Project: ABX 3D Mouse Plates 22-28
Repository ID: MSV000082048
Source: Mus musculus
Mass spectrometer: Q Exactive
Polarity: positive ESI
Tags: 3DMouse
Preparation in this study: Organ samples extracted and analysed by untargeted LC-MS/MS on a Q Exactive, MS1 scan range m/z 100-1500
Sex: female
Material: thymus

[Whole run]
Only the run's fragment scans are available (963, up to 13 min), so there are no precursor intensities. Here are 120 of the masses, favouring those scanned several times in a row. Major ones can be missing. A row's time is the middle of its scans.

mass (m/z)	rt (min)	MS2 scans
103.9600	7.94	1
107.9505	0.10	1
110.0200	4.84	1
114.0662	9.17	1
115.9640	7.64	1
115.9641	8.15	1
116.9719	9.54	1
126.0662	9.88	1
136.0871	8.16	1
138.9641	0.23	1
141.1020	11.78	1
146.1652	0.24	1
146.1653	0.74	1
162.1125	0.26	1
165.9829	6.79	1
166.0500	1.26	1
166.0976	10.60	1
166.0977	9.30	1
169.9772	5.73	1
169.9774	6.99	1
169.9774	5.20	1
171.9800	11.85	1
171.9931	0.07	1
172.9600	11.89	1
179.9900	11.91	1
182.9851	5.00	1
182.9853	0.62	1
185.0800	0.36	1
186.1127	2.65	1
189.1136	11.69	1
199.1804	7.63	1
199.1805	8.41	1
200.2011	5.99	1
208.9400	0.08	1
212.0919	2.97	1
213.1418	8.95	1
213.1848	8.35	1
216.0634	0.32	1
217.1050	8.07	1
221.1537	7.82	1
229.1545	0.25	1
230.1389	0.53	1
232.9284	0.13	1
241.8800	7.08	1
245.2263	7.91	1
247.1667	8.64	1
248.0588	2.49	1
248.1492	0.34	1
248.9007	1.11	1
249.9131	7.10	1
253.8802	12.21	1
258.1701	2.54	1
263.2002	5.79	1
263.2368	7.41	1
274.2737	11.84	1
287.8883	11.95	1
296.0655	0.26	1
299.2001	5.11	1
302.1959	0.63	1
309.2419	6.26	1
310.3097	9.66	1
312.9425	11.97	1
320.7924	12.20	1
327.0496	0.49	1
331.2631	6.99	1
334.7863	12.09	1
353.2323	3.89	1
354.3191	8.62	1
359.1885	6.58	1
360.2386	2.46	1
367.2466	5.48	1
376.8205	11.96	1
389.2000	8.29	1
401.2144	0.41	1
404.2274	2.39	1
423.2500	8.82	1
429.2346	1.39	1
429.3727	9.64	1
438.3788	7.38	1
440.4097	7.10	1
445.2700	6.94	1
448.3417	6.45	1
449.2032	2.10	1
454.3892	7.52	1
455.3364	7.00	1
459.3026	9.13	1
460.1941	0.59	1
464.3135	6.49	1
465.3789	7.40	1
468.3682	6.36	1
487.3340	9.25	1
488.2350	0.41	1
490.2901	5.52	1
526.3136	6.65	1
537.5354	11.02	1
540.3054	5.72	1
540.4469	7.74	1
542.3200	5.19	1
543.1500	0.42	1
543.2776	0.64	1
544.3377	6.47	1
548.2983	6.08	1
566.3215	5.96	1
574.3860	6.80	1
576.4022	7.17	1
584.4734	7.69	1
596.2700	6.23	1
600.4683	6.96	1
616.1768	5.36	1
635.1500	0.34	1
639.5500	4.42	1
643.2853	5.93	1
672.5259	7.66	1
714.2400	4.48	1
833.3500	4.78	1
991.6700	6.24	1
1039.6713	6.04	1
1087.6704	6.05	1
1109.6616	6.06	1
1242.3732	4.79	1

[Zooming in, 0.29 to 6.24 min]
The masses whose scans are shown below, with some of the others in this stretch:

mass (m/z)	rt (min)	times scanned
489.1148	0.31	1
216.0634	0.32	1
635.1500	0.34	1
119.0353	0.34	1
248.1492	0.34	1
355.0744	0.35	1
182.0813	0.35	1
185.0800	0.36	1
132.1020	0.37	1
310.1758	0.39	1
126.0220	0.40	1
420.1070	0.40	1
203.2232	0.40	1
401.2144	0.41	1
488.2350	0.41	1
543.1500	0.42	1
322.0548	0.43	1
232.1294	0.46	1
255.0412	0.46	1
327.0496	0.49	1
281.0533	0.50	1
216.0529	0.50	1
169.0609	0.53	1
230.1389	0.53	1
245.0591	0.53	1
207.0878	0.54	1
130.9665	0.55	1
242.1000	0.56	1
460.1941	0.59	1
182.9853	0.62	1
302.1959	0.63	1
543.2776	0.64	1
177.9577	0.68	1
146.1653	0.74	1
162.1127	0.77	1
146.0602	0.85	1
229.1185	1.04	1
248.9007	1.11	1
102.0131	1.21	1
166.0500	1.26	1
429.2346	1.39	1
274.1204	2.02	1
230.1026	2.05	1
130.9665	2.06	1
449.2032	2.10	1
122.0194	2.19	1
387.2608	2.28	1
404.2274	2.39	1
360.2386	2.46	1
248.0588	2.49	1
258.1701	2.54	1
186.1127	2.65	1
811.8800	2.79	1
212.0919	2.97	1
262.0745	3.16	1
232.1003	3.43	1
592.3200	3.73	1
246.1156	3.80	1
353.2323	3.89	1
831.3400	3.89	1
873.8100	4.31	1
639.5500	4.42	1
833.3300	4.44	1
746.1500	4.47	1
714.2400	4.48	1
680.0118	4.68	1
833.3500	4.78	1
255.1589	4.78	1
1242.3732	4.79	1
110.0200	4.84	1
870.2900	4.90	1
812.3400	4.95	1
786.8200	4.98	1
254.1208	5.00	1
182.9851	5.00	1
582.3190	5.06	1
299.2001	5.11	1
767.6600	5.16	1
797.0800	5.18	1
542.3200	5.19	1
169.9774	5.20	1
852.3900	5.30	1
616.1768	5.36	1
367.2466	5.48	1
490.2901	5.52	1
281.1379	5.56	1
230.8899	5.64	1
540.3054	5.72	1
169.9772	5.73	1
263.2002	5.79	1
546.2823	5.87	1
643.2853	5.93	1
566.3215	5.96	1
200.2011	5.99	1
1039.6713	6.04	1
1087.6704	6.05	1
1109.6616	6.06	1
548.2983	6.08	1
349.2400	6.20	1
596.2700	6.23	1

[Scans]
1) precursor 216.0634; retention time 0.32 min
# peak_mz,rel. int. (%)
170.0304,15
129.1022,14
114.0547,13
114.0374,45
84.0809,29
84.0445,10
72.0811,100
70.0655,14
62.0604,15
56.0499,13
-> Low-mass fragments fit 114.0547 C5H8NO2+, 84.0445 C4H6NO+, 72.0811 C4H10N+, 70.0655 C4H8N+, 62.0604 C2H8NO+, 56.0499 C3H6N+.

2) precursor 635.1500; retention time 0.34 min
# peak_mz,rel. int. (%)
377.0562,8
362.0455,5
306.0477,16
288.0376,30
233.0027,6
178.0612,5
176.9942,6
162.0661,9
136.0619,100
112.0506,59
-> Low-mass fragments fit 136.0619 C5H6N5+, 112.0506 C4H6N3O+. Possible markers: 136.0619 (protonated adenine).

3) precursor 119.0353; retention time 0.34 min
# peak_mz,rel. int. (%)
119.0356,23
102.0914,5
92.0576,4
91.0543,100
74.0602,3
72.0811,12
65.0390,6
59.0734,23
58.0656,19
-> Composition C5H3N4+; not identified further. Another ion of the same compound would help confirm this.

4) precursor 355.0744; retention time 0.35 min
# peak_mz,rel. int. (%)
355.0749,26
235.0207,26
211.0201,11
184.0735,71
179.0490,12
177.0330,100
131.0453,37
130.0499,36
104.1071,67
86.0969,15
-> Ranked ion formulas (unconfirmed): C10H19N4O6S2+, score 0.13. Low-mass fragments fit 130.0499 C5H8NO3+, 104.1071 C5H14NO+, 86.0969 C5H12N+. Possible markers: 104.1071 (choline).

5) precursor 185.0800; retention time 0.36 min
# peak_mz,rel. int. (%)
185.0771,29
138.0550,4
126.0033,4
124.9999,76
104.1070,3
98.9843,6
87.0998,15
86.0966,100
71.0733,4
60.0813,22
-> No confident match or formula.

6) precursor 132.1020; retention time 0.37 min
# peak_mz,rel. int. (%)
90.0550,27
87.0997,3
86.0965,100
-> [M+H]+ of C6H13NO2; a weak lead is Leucine, CC(C)CC(N)C(=O)O or something close to it. Class: Carboxylic acids and derivatives.
Assigned peaks: 90.0550 = C3H8NO2+ (C3H6 lost); 86.0965 = C5H12N+ (CH2O2 lost)

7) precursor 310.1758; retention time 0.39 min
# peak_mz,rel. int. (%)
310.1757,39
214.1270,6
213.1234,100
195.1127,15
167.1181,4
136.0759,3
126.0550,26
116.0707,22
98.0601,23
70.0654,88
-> Likely Pro-Pro-Pro, O=C(O)C1CCCN1C(=O)C1CCCN1C(=O)C1CCCN1 or a close isomer (C15H23N3O4, [M+H]+). Class: Polypeptides.
Assigned peaks: 310.1757 = C15H24N3O4+ precursor; 213.1234 = C10H17N2O3+ (C5H7NO lost); 195.1127 = C10H15N2O2+; 167.1181 = C9H15N2O+; 126.0550 = C6H8NO2+; 116.0707 = C5H10NO2+; 98.0601 = C5H8NO+; 70.0654 = C4H8N+

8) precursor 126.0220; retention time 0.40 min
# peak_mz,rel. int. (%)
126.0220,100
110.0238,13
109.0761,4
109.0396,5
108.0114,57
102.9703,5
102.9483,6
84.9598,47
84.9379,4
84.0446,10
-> [M+H]+ of C2H7NO3S: Taurine, NCCS(=O)(=O)O.

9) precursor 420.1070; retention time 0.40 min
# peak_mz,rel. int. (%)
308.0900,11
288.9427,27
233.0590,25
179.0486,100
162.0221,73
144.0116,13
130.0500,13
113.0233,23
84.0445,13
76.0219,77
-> C15H22N3O9S+; most likely C15H21N3O9S as [M+H]+. No structure assigned. Class: Carboxylic acids and derivatives.
Assigned peaks: 308.0900 = C10H18N3O6S+; 233.0590 = C8H13N2O4S+; 162.0221 = C5H8NO3S+; 144.0116 = C5H6NO2S+; 130.0500 = C5H8NO3+; 113.0233 = C5H5O3+; 84.0445 = C4H6NO+; 76.0219 = C2H6NS+

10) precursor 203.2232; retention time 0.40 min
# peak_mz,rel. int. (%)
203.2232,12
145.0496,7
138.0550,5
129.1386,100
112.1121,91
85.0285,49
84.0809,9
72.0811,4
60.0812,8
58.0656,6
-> [M+H]+ of C10H26N4: Spermine, NCCCNCCCCNCCCN. Some main peaks are unassigned, so the spectrum may be mixed.

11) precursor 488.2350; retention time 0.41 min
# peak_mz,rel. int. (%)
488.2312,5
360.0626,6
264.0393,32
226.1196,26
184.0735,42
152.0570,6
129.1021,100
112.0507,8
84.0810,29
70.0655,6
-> Low-mass fragments fit 112.0507 C4H6N3O+, 84.0810 C5H10N+, 70.0655 C4H8N+. Possible markers: 84.0810 (lysine or pipecolate immonium).

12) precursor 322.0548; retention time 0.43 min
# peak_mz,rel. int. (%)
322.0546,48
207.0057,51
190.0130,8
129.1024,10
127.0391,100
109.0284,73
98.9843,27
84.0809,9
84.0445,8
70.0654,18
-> Low-mass fragments fit 127.0391 C6H7O3+, 109.0284 C6H5O2+, 84.0809 C5H10N+, 84.0445 C4H6NO+, 70.0654 C4H8N+. Possible markers: 70.0654 (proline immonium).

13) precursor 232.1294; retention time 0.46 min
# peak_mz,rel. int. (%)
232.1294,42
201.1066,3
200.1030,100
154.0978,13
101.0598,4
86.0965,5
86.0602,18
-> C9H18N3O4+; most likely C9H17N3O4 as [M+H]+. No structure assigned. Class: Carboxylic acids and derivatives. A better scan would help confirm this.
Assigned peaks: 232.1294 = C9H18N3O4+ precursor; 200.1030 = C8H14N3O3+ (CH4O lost); 154.0978 = C7H12N3O+ (C2H6O3 lost); 101.0598 = C5H9O2+; 86.0965 = C5H12N+; 86.0602 = C4H8NO+

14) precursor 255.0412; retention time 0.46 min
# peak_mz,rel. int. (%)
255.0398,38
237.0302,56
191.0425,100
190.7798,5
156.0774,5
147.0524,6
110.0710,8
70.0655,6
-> Ion formula probably C8H12N2NaO4S+.
Assigned peaks: 255.0398 = C8H12N2NaO4S+ precursor; 237.0302 = C8H10N2NaO3S+ (H2O lost); 191.0425 = C7H8N2NaO3+ (CH4OS lost); 147.0524 = C6H8N2NaO+; 70.0655 = C4H8N+

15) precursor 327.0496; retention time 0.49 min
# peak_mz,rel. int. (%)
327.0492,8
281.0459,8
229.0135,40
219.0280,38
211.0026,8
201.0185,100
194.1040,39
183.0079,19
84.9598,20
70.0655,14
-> Low-mass fragments fit 70.0655 C4H8N+.

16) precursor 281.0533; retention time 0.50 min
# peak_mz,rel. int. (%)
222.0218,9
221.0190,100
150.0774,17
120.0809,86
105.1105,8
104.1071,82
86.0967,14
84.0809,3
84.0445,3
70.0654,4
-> Low-mass fragments fit 86.0967 C5H12N+.

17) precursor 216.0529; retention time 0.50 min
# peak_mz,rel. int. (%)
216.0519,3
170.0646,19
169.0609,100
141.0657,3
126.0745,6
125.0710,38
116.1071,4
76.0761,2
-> Ion formula probably C8H11N2O3S+. The selected precursor is its M+1 isotope peak.

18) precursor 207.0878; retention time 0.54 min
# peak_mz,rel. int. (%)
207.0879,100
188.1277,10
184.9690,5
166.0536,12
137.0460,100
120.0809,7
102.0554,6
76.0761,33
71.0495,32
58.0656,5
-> Composition C9H11N4O2+; not identified further. Class: Imidazopyrimidines. A better scan would help confirm this.
Assigned peaks: 207.0879 = C9H11N4O2+ precursor; 137.0460 = C5H5N4O+ (C4H6O lost); 120.0809 = C8H10N+ (CHN3O2 lost); 102.0554 = C4H8NO2+; 71.0495 = C4H7O+; 58.0656 = C3H8N+

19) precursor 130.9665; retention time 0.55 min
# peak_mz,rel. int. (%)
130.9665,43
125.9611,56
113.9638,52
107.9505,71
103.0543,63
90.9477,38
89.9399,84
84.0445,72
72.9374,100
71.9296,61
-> Likely iron adduct ion: FeC2H5NO2+.

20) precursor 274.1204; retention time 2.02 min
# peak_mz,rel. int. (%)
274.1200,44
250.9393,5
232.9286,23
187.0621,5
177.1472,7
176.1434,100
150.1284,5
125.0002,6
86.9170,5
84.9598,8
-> Ranked ion formulas (unconfirmed): C12H21NO4P+, score 0.29. Mass differences fit H3PO4 to 176.1434. Low-mass fragments fit 150.1284 C10H16N+.

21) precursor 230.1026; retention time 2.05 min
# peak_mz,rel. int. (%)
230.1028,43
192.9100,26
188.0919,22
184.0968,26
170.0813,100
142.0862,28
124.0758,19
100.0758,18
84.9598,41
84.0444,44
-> Ion formula probably C10H16NO5+. This spectrum alone may not be enough to confirm it.
Ranked candidates for C10H15NO5 [M+H]+: CC(C)C(NC(=O)C1=COCCO1)C(=O)O: 34%; not listed: 66%
Assigned peaks: 230.1028 = C10H16NO5+ precursor; 188.0919 = C8H14NO4+ (C2H2O lost); 184.0968 = C9H14NO3+ (CH2O2 lost); 170.0813 = C8H12NO3+ (C2H4O2 lost); 142.0862 = C7H12NO2+ (C3H4O3 lost); 124.0758 = C7H10NO+; 100.0758 = C5H10NO+; 84.0444 = C4H6NO+

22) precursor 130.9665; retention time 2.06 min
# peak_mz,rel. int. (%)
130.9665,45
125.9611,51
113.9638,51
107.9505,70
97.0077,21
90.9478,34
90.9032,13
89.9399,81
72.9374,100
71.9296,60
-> Likely iron adduct ion: FeC2H5NO2+.

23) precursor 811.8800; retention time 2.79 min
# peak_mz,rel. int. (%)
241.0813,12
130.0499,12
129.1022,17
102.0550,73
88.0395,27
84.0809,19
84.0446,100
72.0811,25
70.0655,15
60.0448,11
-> Low-mass fragments fit 130.0499 C5H8NO3+, 102.0550 C4H8NO2+, 88.0395 C3H6NO2+, 84.0809 C5H10N+, 84.0446 C4H6NO+, 72.0811 C4H10N+, 70.0655 C4H8N+, 60.0448 C2H6NO+. Possible markers: 84.0809 (lysine or pipecolate immonium), 84.0446 (glutamate or glutamine fragment), 70.0655 (proline immonium).

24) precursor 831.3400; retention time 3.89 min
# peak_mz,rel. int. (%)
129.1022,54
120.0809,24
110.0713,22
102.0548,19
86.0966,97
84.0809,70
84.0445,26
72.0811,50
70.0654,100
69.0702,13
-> Low-mass fragments fit 129.1022 C6H13N2O+, 120.0809 C8H10N+, 110.0713 C5H8N3+, 102.0548 C4H8NO2+, 86.0966 C5H12N+, 84.0809 C5H10N+, 84.0445 C4H6NO+, 72.0811 C4H10N+, 70.0654 C4H8N+, 69.0702 C5H9+. Possible markers: 120.0809 (phenylalanine immonium), 110.0713 (histidine immonium), 86.0966 (leucine or isoleucine immonium).

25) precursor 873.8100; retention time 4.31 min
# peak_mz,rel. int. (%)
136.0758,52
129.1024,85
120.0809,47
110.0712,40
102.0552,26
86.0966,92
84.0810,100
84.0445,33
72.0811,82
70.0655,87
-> Low-mass fragments fit 136.0758 C8H10NO+, 129.1024 C6H13N2O+, 120.0809 C8H10N+, 110.0712 C5H8N3+, 102.0552 C4H8NO2+, 86.0966 C5H12N+, 84.0810 C5H10N+, 84.0445 C4H6NO+, 72.0811 C4H10N+, 70.0655 C4H8N+. Possible markers: 136.0758 (tyrosine immonium), 120.0809 (phenylalanine immonium), 110.0712 (histidine immonium).

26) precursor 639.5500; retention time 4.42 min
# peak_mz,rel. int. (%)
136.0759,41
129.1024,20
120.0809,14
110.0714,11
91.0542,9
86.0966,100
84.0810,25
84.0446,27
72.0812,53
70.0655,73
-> Low-mass fragments fit 136.0759 C8H10NO+, 129.1024 C6H13N2O+, 120.0809 C8H10N+, 110.0714 C5H8N3+, 91.0542 C7H7+, 86.0966 C5H12N+, 84.0810 C5H10N+, 84.0446 C4H6NO+, 72.0812 C4H10N+, 70.0655 C4H8N+. Possible markers: 136.0759 (tyrosine immonium), 86.0966 (leucine or isoleucine immonium), 84.0810 (lysine or pipecolate immonium).

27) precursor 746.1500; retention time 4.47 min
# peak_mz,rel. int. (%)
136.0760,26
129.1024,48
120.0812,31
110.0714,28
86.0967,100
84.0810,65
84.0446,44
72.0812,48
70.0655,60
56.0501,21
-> Low-mass fragments fit 136.0760 C8H10NO+, 129.1024 C6H13N2O+, 120.0812 C8H10N+, 110.0714 C5H8N3+, 86.0967 C5H12N+, 84.0810 C5H10N+, 84.0446 C4H6NO+, 72.0812 C4H10N+, 70.0655 C4H8N+, 56.0501 C3H6N+. Possible markers: 136.0760 (tyrosine immonium), 120.0812 (phenylalanine immonium), 110.0714 (histidine immonium).

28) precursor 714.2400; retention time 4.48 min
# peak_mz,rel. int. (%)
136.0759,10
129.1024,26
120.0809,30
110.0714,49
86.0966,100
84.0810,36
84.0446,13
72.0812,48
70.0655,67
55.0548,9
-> Low-mass fragments fit 136.0759 C8H10NO+, 129.1024 C6H13N2O+, 120.0809 C8H10N+, 110.0714 C5H8N3+, 86.0966 C5H12N+, 84.0810 C5H10N+, 84.0446 C4H6NO+, 72.0812 C4H10N+, 70.0655 C4H8N+, 55.0548 C4H7+. Possible markers: 120.0809 (phenylalanine immonium), 110.0714 (histidine immonium), 86.0966 (leucine or isoleucine immonium).

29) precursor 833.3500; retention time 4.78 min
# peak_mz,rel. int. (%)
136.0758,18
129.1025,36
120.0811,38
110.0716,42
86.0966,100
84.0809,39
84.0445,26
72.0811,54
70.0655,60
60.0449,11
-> Low-mass fragments fit 136.0758 C8H10NO+, 129.1025 C6H13N2O+, 120.0811 C8H10N+, 86.0966 C5H12N+, 84.0809 C5H10N+, 84.0445 C4H6NO+, 72.0811 C4H10N+, 70.0655 C4H8N+, 60.0449 C2H6NO+. Possible markers: 136.0758 (tyrosine immonium), 120.0811 (phenylalanine immonium), 86.0966 (leucine or isoleucine immonium).

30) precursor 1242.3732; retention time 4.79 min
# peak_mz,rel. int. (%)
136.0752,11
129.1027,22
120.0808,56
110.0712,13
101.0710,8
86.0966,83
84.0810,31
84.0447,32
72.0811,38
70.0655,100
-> Low-mass fragments fit 129.1027 C6H13N2O+, 120.0808 C8H10N+, 110.0712 C5H8N3+, 101.0710 C4H9N2O+, 86.0966 C5H12N+, 84.0810 C5H10N+, 84.0447 C4H6NO+, 72.0811 C4H10N+, 70.0655 C4H8N+. Possible markers: 120.0808 (phenylalanine immonium), 86.0966 (leucine or isoleucine immonium), 84.0810 (lysine or pipecolate immonium).

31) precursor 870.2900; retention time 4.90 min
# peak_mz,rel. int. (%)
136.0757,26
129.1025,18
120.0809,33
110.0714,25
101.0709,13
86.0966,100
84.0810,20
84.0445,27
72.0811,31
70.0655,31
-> Low-mass fragments fit 136.0757 C8H10NO+, 129.1025 C6H13N2O+, 120.0809 C8H10N+, 110.0714 C5H8N3+, 101.0709 C4H9N2O+, 86.0966 C5H12N+, 84.0810 C5H10N+, 84.0445 C4H6NO+, 72.0811 C4H10N+, 70.0655 C4H8N+. Possible markers: 136.0757 (tyrosine immonium), 120.0809 (phenylalanine immonium), 110.0714 (histidine immonium).

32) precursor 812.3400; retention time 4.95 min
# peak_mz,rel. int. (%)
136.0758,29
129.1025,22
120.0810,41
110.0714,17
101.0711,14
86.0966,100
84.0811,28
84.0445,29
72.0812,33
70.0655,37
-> Low-mass fragments fit 136.0758 C8H10NO+, 129.1025 C6H13N2O+, 120.0810 C8H10N+, 110.0714 C5H8N3+, 101.0711 C4H9N2O+, 86.0966 C5H12N+, 84.0811 C5H10N+, 84.0445 C4H6NO+, 72.0812 C4H10N+, 70.0655 C4H8N+. Possible markers: 136.0758 (tyrosine immonium), 120.0810 (phenylalanine immonium), 110.0714 (histidine immonium).

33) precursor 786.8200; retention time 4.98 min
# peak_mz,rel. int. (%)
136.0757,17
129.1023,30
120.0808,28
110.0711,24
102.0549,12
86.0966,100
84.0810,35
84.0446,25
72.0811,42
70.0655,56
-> Low-mass fragments fit 136.0757 C8H10NO+, 129.1023 C6H13N2O+, 120.0808 C8H10N+, 110.0711 C5H8N3+, 102.0549 C4H8NO2+, 86.0966 C5H12N+, 84.0810 C5H10N+, 84.0446 C4H6NO+, 72.0811 C4H10N+, 70.0655 C4H8N+. Possible markers: 136.0757 (tyrosine immonium), 120.0808 (phenylalanine immonium), 110.0711 (histidine immonium).

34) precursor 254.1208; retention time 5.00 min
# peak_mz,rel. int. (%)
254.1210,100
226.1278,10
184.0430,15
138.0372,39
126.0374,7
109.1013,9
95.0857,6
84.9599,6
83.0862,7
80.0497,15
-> Ion formula probably C13H20NO2S+.
Assigned peaks: 254.1210 = C13H20NO2S+ precursor; 184.0430 = C8H10NO2S+ (C5H10 lost); 138.0372 = C7H8NS+; 126.0374 = C6H8NS+; 109.1013 = C8H13+; 95.0857 = C7H11+; 83.0862 = C6H11+; 80.0497 = C5H6N+

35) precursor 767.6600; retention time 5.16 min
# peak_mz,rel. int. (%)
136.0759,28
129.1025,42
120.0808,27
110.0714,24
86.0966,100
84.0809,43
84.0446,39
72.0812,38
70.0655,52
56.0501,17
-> Low-mass fragments fit 136.0759 C8H10NO+, 129.1025 C6H13N2O+, 120.0808 C8H10N+, 110.0714 C5H8N3+, 86.0966 C5H12N+, 84.0809 C5H10N+, 84.0446 C4H6NO+, 72.0812 C4H10N+, 70.0655 C4H8N+, 56.0501 C3H6N+. Possible markers: 136.0759 (tyrosine immonium), 120.0808 (phenylalanine immonium), 110.0714 (histidine immonium).

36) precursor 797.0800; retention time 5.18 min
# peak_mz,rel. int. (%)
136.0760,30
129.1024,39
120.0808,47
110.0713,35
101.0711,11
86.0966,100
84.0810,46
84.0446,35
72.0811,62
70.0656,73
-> Low-mass fragments fit 136.0760 C8H10NO+, 129.1024 C6H13N2O+, 120.0808 C8H10N+, 110.0713 C5H8N3+, 101.0711 C4H9N2O+, 86.0966 C5H12N+, 84.0810 C5H10N+, 84.0446 C4H6NO+, 72.0811 C4H10N+, 70.0656 C4H8N+. Possible markers: 136.0760 (tyrosine immonium), 120.0808 (phenylalanine immonium), 110.0713 (histidine immonium).

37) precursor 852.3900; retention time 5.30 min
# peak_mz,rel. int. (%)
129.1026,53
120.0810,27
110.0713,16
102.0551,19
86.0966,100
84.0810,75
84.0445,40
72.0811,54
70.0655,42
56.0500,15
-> Low-mass fragments fit 129.1026 C6H13N2O+, 120.0810 C8H10N+, 110.0713 C5H8N3+, 102.0551 C4H8NO2+, 86.0966 C5H12N+, 84.0810 C5H10N+, 84.0445 C4H6NO+, 72.0811 C4H10N+, 70.0655 C4H8N+, 56.0500 C3H6N+. Possible markers: 120.0810 (phenylalanine immonium), 110.0713 (histidine immonium), 86.0966 (leucine or isoleucine immonium).

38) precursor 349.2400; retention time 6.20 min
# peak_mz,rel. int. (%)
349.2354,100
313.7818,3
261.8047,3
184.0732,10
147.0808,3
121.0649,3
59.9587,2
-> Ranked ion formulas (unconfirmed): C18H37O4S+, score 0.14. Low-mass fragments fit 121.0649 C8H9O+.

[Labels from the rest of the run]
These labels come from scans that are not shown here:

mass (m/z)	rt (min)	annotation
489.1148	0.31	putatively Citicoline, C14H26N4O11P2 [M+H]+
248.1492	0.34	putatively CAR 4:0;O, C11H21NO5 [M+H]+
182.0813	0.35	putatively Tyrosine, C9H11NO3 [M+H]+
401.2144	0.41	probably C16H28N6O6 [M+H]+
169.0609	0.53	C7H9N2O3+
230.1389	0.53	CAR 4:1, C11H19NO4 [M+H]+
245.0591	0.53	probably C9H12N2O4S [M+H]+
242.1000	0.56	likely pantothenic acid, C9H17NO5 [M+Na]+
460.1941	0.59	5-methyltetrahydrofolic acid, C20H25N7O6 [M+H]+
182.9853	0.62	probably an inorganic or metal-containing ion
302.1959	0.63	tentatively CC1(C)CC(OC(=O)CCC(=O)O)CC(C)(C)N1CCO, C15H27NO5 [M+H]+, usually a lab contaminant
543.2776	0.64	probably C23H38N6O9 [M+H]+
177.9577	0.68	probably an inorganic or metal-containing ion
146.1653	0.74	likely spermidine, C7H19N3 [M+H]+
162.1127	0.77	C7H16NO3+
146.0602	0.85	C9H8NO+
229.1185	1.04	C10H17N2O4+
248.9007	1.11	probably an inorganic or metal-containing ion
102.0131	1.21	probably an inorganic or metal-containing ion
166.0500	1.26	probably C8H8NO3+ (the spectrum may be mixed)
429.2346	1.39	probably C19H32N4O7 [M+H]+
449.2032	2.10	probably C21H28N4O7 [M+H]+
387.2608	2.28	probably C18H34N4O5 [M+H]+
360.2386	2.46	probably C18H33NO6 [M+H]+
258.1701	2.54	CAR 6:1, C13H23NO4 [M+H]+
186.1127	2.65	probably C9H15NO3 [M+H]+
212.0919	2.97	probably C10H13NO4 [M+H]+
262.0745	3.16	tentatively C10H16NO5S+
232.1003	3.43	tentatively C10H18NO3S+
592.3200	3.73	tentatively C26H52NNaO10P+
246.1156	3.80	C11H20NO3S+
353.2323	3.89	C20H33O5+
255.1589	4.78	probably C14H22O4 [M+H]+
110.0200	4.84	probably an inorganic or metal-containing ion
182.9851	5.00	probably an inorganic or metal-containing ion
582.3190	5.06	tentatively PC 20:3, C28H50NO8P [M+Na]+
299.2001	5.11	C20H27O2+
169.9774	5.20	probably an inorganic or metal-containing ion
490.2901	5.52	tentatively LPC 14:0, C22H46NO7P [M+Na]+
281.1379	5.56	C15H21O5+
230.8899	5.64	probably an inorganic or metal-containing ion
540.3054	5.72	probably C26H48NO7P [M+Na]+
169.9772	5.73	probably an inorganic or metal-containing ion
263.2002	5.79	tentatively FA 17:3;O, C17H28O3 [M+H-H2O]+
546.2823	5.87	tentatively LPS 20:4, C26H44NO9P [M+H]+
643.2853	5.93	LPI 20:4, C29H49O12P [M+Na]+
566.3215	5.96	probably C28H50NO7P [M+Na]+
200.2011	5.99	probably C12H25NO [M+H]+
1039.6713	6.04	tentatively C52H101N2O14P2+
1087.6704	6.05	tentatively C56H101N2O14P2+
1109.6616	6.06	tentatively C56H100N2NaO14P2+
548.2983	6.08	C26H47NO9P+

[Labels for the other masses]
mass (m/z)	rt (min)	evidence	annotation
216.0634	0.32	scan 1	no label
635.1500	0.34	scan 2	no label
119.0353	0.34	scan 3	probably C5H3N4+
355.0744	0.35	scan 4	no label
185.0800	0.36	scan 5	no label
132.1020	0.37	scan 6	tentatively Leucine or an isomer, C6H13NO2 [M+H]+
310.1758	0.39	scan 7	likely Pro-Pro-Pro or an isomer, C15H23N3O4 [M+H]+
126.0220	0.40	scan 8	likely Taurine, C2H7NO3S [M+H]+
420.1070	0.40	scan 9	probably C15H21N3O9S [M+H]+
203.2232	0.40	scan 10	likely Spermine, C10H26N4 [M+H]+ (the spectrum may be mixed)
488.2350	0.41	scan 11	no label
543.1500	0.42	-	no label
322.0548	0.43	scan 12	no label
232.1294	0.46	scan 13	probably C9H17N3O4 [M+H]+
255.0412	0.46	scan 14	tentatively C8H12N2NaO4S+
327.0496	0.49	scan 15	no label
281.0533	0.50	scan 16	no label
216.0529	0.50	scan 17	perhaps an isotope peak of C8H11N2O3S+
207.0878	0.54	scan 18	probably C9H11N4O2+
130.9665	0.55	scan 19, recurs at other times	probably an iron adduct ion (perhaps background, or a peak's tail)
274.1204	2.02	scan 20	no label
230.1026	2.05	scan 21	tentatively C10H16NO5+
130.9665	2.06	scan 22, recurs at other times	probably an iron adduct ion (perhaps background, or a peak's tail)
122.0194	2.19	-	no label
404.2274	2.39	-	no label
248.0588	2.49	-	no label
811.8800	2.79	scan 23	no label
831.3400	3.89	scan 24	no label
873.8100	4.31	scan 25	no label
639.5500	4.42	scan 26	no label
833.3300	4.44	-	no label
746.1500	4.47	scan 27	no label
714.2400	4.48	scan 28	no label
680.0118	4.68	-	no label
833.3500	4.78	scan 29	no label
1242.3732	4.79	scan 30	no label
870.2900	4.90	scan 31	no label
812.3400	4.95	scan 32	no label
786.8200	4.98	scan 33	no label
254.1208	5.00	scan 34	tentatively C13H20NO2S+
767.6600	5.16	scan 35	no label
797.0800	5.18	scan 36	no label
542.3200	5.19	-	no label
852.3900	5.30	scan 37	no label
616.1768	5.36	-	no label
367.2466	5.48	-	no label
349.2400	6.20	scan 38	no label
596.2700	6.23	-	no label